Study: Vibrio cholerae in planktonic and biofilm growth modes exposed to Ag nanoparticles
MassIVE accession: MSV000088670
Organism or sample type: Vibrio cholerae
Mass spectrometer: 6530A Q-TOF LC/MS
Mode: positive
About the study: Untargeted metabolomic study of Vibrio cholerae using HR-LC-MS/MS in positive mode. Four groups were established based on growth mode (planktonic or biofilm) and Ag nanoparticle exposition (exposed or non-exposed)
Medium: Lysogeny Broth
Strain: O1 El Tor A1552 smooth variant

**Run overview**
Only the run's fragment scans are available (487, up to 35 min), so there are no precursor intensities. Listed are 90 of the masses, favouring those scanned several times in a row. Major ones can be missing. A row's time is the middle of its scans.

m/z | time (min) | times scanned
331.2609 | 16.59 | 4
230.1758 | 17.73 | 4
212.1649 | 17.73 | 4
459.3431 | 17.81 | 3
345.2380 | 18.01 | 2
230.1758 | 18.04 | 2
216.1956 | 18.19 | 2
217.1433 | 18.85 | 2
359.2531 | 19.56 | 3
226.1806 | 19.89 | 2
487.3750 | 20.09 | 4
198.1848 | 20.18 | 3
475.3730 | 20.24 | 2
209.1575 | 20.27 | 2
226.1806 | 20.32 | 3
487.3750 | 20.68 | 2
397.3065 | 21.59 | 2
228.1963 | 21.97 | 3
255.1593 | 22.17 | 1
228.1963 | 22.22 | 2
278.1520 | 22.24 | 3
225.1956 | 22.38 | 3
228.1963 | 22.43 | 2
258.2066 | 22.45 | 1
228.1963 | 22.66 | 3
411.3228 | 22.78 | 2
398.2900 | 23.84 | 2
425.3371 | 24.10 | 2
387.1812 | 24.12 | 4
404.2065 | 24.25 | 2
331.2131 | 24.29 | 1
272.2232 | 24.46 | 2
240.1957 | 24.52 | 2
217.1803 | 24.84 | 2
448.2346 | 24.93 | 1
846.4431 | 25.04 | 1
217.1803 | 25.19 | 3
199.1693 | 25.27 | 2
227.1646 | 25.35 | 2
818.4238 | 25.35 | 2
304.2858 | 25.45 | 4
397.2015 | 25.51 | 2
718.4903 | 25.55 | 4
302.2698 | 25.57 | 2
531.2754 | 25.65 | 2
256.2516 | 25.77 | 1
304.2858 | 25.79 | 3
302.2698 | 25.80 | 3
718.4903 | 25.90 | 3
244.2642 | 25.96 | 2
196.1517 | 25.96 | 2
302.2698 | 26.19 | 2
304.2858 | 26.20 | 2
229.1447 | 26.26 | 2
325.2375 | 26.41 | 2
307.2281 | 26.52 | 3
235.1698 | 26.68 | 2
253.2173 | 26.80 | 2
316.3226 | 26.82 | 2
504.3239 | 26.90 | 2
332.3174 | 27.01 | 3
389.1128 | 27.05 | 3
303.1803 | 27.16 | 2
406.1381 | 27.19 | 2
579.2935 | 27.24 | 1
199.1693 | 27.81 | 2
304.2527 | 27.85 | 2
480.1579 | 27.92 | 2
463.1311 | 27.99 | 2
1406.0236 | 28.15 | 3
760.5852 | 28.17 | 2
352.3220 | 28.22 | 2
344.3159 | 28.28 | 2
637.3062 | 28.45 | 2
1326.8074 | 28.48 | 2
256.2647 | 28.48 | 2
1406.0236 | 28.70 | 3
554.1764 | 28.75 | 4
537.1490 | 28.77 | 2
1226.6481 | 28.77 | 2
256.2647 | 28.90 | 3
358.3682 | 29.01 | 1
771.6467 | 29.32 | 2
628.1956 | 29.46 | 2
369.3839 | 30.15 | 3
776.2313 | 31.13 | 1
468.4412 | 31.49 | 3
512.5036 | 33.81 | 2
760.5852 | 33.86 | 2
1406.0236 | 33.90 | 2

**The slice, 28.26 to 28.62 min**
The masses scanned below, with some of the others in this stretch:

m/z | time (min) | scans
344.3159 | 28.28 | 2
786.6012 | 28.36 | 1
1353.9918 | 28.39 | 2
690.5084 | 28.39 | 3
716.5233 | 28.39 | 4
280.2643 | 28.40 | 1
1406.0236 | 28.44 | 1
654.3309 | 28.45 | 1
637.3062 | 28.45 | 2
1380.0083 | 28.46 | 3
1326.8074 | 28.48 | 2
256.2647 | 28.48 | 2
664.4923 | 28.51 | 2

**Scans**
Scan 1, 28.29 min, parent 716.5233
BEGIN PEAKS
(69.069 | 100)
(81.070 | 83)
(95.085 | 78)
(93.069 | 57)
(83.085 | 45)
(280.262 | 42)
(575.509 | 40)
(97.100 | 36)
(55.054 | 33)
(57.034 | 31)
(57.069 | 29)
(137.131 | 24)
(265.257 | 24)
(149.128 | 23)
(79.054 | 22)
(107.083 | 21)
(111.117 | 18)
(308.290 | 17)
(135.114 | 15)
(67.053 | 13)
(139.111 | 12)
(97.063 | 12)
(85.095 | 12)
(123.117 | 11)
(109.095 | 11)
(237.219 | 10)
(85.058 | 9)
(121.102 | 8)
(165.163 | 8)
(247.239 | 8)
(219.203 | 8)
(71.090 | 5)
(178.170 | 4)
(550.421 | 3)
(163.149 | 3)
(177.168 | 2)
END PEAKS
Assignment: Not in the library, but it fragments like PE 36:2 offset by -28.0313 = -C2H4. That gives C39H74NO8P ([M+H]+). The formula is firmer than the structure.
Assigned peaks: 280.262 C18H34NO+; 237.219 C16H29O+; 165.163 C12H21+; 163.149 C12H19+; 123.117 C9H15+; 121.102 C9H13+; 111.117 C8H15+; 97.100 C7H13+; 95.085 C7H11+; 93.069 C7H9+; 83.085 C6H11+; 81.070 C6H9+; 79.054 C6H7+; 69.069 C5H9+; 67.053 C5H7+; 57.069 C4H9+; 57.034 C3H5O+; 55.054 C4H7+

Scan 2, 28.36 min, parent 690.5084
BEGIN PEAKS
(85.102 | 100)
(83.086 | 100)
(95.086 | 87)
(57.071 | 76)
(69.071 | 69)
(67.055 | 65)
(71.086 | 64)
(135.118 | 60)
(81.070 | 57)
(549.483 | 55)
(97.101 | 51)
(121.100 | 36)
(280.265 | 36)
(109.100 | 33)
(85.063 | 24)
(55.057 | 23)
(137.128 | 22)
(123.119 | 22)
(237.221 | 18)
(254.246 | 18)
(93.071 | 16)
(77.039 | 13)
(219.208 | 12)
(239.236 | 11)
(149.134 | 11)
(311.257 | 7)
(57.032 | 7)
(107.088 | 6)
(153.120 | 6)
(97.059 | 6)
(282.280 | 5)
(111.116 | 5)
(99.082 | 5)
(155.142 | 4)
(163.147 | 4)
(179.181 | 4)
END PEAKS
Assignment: phosphatidylethanolamine; PE 32:1; C37H72NO8P; [M+H]+.
Assigned peaks: 549.483 C35H65O4+; 311.257 C19H35O3+; 282.280 C18H36NO+; 254.246 C16H32NO+; 239.236 C16H31O+; 237.221 C16H29O+; 163.147 C12H19+; 155.142 C10H19O+; 135.118 C10H15+; 121.100 C9H13+; 111.116 C8H15+; 109.100 C8H13+; 97.101 C7H13+; 95.086 C7H11+; 85.102 C6H13+; 83.086 C6H11+; 81.070 C6H9+; 77.039 C6H5+; 71.086 C5H11+; 69.071 C5H9+; 67.055 C5H7+; 57.071 C4H9+; 57.032 C3H5O+

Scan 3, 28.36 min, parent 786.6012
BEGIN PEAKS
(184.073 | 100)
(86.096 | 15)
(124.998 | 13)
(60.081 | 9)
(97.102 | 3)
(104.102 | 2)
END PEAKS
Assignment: PC 36:2, C44H84NO8P, [M+H]+; phosphatidylcholine by its class-specific fragments. Sum composition; the individual chains are not resolved.
Assigned peaks: 184.073 C5H15NO4P+; 86.096 C5H12N+; 60.081 C3H10N+

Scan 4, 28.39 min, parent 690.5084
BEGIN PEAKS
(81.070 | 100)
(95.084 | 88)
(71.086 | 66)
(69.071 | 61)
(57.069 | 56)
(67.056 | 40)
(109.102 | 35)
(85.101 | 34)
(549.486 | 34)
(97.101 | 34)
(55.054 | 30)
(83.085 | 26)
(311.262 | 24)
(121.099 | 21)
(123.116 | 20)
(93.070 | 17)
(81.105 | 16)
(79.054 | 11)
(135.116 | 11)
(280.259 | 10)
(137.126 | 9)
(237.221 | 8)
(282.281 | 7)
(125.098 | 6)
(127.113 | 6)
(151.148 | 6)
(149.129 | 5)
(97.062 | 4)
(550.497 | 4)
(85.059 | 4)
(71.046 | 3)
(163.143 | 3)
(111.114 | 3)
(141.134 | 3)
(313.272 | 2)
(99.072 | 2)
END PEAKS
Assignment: Fragments are those of a phosphatidylethanolamine. Mass fits PE 32:1, C37H72NO8P, as [M+H]+.
Assigned peaks: 550.497 C31H69NO4P+; 549.486 C35H65O4+; 311.262 C22H33N+•; 237.221 C16H29O+; 151.148 C11H19+; 135.116 C10H15+; 127.113 C8H15O+; 123.116 C9H15+; 97.101 C7H13+; 95.084 C7H11+; 93.070 C7H9+; 85.101 C6H13+; 83.085 C6H11+; 81.070 C6H9+; 79.054 C6H7+; 71.086 C5H11+; 69.071 C5H9+; 57.069 C4H9+; 55.054 C4H7+

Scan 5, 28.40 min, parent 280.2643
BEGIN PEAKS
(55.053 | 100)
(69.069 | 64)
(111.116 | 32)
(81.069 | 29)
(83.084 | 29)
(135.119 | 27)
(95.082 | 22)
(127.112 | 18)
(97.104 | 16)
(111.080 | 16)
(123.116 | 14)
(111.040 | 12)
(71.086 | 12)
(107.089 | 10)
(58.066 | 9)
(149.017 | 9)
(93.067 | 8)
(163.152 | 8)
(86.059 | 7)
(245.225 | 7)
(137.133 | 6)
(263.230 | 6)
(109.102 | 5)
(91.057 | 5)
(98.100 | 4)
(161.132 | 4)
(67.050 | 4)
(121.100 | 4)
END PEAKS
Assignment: Composition C18H34NO+; not identified further.
Assigned peaks: 245.225 C18H29+ (H2O + NH3 lost); 137.133 C10H17+; 127.112 C8H15O+; 123.116 C9H15+; 111.116 C8H15+; 111.080 C7H11O+; 86.059 C4H8NO+; 81.069 C6H9+; 71.086 C5H11+; 69.069 C5H9+; 55.053 C4H7+

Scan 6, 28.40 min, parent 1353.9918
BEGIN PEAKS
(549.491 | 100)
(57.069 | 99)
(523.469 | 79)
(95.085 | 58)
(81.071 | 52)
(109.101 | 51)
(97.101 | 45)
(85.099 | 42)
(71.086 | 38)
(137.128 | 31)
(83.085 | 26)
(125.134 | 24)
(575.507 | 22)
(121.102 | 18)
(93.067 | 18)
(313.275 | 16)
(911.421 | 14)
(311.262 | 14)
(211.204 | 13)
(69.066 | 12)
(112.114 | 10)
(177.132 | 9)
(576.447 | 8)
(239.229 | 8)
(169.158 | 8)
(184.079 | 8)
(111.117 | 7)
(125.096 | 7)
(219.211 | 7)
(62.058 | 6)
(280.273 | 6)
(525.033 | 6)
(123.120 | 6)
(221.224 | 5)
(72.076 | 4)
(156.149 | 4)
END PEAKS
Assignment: By mass alone: 121.102 C9H13+, 111.117 C8H15+, 109.101 C8H13+, 97.101 C7H13+, 95.085 C7H11+, 83.085 C6H11+, 71.086 C5H11+, 57.069 C4H9+. No confident formula. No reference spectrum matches.

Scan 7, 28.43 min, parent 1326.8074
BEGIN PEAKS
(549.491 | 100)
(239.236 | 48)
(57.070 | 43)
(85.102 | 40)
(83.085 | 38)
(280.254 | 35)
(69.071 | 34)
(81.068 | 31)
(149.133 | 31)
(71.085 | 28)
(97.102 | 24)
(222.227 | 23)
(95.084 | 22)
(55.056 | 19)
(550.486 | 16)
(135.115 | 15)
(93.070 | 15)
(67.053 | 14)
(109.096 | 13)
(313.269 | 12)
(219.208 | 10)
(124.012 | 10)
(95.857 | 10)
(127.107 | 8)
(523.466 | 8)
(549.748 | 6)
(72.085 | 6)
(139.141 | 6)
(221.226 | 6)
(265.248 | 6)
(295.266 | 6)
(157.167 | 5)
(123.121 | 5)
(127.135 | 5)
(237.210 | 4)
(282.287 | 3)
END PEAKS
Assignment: By mass alone: 149.133 C11H17+, 97.102 C7H13+, 93.070 C7H9+, 85.102 C6H13+, 83.085 C6H11+, 71.085 C5H11+, 57.070 C4H9+. No confident formula. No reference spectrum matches.

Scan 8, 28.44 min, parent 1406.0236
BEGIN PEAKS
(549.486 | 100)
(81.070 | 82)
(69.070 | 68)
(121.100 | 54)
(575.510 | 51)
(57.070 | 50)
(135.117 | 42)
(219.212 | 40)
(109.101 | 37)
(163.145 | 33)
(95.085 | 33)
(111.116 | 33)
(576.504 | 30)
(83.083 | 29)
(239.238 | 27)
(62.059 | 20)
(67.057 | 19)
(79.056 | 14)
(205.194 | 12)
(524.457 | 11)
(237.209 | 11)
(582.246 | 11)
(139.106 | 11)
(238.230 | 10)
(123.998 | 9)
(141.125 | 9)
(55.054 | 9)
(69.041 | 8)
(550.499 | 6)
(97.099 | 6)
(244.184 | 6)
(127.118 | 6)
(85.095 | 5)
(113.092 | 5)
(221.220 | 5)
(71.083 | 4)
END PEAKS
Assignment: Composition C74H148N2NaO16P2+; not identified further. Another ion of the same compound would help confirm this.
Assigned peaks: 205.194 C15H25+; 135.117 C10H15+; 121.100 C9H13+; 111.116 C8H15+; 109.101 C8H13+; 95.085 C7H11+; 81.070 C6H9+; 69.070 C5H9+; 62.059 C2H8NO+; 57.070 C4H9+; 55.054 C4H7+

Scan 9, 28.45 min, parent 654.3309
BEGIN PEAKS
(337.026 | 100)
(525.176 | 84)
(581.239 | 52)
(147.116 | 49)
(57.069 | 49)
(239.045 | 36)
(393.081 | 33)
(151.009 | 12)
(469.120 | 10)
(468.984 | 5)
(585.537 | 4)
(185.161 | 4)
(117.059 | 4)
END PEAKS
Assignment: [M+NH4]+ of C33H50O8P2; best candidate, uncertain: CC(C)(C)c1ccc(OP2(=O)OCC3(CO2)COP(=O)(Oc2ccc(C(C)(C)C)cc2C(C)(C)C)OC3)c(C(C)(C)C)c1.
Possible structures for C33H50O8P2 [M+NH4]+ (probability): CC(C)(C)c1ccc(OP2(=O)OCC3(CO2)COP(=O)(Oc2ccc(C(C)(C)C)cc2C(C)(C)C)OC3)c(C(C)(C)C)c1: 70%; other: 30%
Assigned peaks: 581.239 C29H43O8P2+ (C4H11N lost); 525.176 C25H35O8P2+; 469.120 C21H27O8P2+; 147.116 C11H15+; 57.069 C4H9+

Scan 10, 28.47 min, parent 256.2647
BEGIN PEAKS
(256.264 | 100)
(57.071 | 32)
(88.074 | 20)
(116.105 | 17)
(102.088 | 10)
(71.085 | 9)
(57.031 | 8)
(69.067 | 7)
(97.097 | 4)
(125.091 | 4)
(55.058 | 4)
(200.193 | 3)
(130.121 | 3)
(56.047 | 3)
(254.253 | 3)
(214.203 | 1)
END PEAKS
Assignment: Composition C16H34NO+; not identified further. This scan alone may not settle the call.

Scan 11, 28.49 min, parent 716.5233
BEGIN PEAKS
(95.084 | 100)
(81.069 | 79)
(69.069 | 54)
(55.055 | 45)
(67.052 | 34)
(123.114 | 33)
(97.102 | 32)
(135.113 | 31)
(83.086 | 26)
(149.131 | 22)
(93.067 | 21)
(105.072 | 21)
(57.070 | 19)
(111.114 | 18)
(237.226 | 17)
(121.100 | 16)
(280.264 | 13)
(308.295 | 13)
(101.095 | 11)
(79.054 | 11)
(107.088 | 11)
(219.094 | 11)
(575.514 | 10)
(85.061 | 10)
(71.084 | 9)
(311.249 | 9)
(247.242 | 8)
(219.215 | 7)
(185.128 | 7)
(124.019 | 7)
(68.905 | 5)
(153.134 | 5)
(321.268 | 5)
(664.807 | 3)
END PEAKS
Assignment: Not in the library, but it fragments like PE 34:1 offset by -2.0157 = -H2. Ion C39H75NO8P+, neutral C39H74NO8P. The scaffold is a hypothesis.
Assigned peaks: 308.295 C20H38NO+; 280.264 C18H34NO+; 247.242 C18H31+; 149.131 C11H17+; 121.100 C9H13+; 97.102 C7H13+; 95.084 C7H11+; 83.086 C6H11+; 81.069 C6H9+; 79.054 C6H7+; 69.069 C5H9+; 57.070 C4H9+; 55.055 C4H7+

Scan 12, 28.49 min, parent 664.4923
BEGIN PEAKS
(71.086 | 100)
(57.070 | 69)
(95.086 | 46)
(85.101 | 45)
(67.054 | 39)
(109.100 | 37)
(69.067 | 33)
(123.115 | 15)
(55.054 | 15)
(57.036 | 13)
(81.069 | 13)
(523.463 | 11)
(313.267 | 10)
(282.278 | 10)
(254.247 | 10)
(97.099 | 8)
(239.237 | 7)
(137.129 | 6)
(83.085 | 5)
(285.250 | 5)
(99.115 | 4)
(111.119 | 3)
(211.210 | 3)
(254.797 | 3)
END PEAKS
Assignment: Lipid PE 30:0 (C35H70NO8P, [M+H]+); chains and positions are not fixed.
Assigned peaks: 282.278 C18H36NO+; 254.247 C16H32NO+; 239.237 C16H31O+; 123.115 C9H15+; 109.100 C8H13+; 95.086 C7H11+; 85.101 C6H13+; 83.085 C6H11+; 81.069 C6H9+; 71.086 C5H11+; 67.054 C5H7+; 57.070 C4H9+; 55.054 C4H7+

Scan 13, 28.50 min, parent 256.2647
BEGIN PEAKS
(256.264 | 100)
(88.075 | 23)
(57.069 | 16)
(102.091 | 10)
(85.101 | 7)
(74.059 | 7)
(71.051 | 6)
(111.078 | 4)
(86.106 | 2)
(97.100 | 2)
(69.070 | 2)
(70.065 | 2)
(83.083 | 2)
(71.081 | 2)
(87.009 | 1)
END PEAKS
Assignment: Likely Palmitamide, CCCCCCCCCCCCCCCC(N)=O or a close isomer (C16H33NO, [M+H]+).
Assigned peaks: 256.264 C16H34NO+ (precursor); 102.091 C5H12NO+; 88.075 C4H10NO+; 85.101 C6H13+; 74.059 C3H8NO+; 70.065 C4H8N+; 69.070 C5H9+; 57.069 C4H9+

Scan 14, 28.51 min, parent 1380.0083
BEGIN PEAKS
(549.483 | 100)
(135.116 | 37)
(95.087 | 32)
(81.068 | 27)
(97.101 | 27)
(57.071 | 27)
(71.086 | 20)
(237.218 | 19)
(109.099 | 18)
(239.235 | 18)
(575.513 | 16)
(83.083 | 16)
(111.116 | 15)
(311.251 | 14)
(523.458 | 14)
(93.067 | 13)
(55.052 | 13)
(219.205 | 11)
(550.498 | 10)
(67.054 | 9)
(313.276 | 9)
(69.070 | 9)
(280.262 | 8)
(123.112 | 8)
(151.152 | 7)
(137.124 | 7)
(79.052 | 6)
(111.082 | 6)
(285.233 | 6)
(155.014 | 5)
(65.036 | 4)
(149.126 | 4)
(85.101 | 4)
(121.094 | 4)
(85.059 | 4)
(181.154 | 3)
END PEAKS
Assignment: Composition C74H145N2O16P2+; not identified further. Another ion of the same compound would help confirm this. Some main peaks are unassigned, so the spectrum may be mixed.

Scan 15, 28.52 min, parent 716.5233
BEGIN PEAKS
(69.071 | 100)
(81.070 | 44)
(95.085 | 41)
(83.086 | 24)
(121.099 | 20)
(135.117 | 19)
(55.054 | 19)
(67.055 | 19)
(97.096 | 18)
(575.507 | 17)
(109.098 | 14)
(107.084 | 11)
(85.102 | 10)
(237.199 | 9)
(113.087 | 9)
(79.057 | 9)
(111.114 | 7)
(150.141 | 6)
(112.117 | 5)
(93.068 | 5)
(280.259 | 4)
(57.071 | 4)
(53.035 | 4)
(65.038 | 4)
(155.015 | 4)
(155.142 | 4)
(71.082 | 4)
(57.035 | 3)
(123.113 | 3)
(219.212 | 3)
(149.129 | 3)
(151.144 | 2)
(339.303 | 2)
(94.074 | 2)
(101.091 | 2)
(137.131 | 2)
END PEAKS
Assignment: Composition C39H75NO8P+; not identified further. This scan alone may not settle the call.

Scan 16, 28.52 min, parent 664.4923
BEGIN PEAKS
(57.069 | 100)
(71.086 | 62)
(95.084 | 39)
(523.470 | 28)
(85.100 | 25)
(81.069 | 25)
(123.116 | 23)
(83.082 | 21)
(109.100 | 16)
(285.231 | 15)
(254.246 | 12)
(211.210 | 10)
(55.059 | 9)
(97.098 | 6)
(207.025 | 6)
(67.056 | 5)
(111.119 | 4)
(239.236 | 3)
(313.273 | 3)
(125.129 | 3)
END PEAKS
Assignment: Lipid PE 30:0 (C35H70NO8P, [M+H]+); chains and positions are not fixed.
Assigned peaks: 523.470 C33H63O4+; 254.246 C16H32NO+; 207.025 C3H12O8P+; 123.116 C9H15+; 85.100 C6H13+; 81.069 C6H9+; 71.086 C5H11+; 57.069 C4H9+

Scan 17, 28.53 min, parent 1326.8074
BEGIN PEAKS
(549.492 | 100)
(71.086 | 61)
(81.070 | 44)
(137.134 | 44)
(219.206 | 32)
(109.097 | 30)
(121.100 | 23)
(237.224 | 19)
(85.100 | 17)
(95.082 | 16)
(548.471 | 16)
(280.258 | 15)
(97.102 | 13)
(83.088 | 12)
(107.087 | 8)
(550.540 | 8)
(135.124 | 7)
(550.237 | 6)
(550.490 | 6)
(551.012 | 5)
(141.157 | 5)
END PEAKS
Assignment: By mass alone: 121.100 C9H13+, 85.100 C6H13+, 81.070 C6H9+, 71.086 C5H11+. No confident formula. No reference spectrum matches.

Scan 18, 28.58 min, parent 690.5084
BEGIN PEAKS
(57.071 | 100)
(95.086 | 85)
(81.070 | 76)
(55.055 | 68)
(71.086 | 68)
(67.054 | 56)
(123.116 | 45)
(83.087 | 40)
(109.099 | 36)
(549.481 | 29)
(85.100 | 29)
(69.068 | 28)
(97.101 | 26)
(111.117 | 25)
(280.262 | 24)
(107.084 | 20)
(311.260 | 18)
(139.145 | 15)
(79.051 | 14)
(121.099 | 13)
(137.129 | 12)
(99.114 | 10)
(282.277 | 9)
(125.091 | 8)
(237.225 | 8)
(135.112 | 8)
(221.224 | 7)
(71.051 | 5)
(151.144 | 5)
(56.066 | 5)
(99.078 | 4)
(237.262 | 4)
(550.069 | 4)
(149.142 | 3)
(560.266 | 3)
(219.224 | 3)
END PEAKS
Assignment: Lipid PE 32:1 (C37H72NO8P, [M+H]+); chains and positions are not fixed.
Assigned peaks: 311.260 C22H33N+•; 282.277 C18H36NO+; 280.262 C18H34NO+; 221.224 C16H29+; 123.116 C9H15+; 111.117 C8H15+; 107.084 C8H11+; 97.101 C7H13+; 95.086 C7H11+; 81.070 C6H9+; 71.086 C5H11+; 67.054 C5H7+; 57.071 C4H9+; 55.055 C4H7+

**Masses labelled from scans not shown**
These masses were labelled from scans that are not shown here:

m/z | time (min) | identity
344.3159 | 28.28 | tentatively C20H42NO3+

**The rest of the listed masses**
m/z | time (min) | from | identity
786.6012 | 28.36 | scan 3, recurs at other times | PC 36:2, C44H84NO8P [M+H]+ (perhaps background, or a peak's tail)
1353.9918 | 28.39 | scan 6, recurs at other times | not assigned (perhaps background, or a peak's tail)
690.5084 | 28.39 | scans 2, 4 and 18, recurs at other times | PE 32:1, C37H72NO8P [M+H]+ (perhaps background, or a peak's tail)
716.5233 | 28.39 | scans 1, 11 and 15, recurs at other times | probably C39H74NO8P [M+H]+ (perhaps background, or a peak's tail)
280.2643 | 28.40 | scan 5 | C18H34NO+
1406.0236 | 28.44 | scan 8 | probably C74H148N2NaO16P2+
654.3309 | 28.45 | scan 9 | tentatively CC(C)(C)c1ccc(OP2(=O)OCC3(CO2)COP(=O)(Oc2ccc(C(C)(C)C)cc2C(C)(C)C)OC3)c(C(C)(C)C)c1, C33H50O8P2 [M+NH4]+, usually a lab contaminant
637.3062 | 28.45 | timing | probably [M+H]+ of the molecule that gives 654.3309 (C33H50O8P2), usually a lab contaminant
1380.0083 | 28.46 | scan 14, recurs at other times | probably C74H145N2O16P2+ (the spectrum may be mixed) (perhaps background, or a peak's tail)
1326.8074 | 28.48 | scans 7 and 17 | not assigned
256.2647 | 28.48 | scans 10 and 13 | likely Palmitamide or an isomer, C16H33NO [M+H]+, usually a lab contaminant
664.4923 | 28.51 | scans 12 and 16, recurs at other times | PE 30:0, C35H70NO8P [M+H]+ (perhaps background, or a peak's tail)

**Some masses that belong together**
- At 28.45 min, 2 masses probably come from one molecule, tentatively CC(C)(C)c1ccc(OP2(=O)OCC3(CO2)COP(=O)(Oc2ccc(C(C)(C)C)cc2C(C)(C)C)OC3)c(C(C)(C)C)c1 (C33H50O8P2), usually a lab contaminant: 654.3309 [M+NH4]+ and 637.3062 [M+H]+.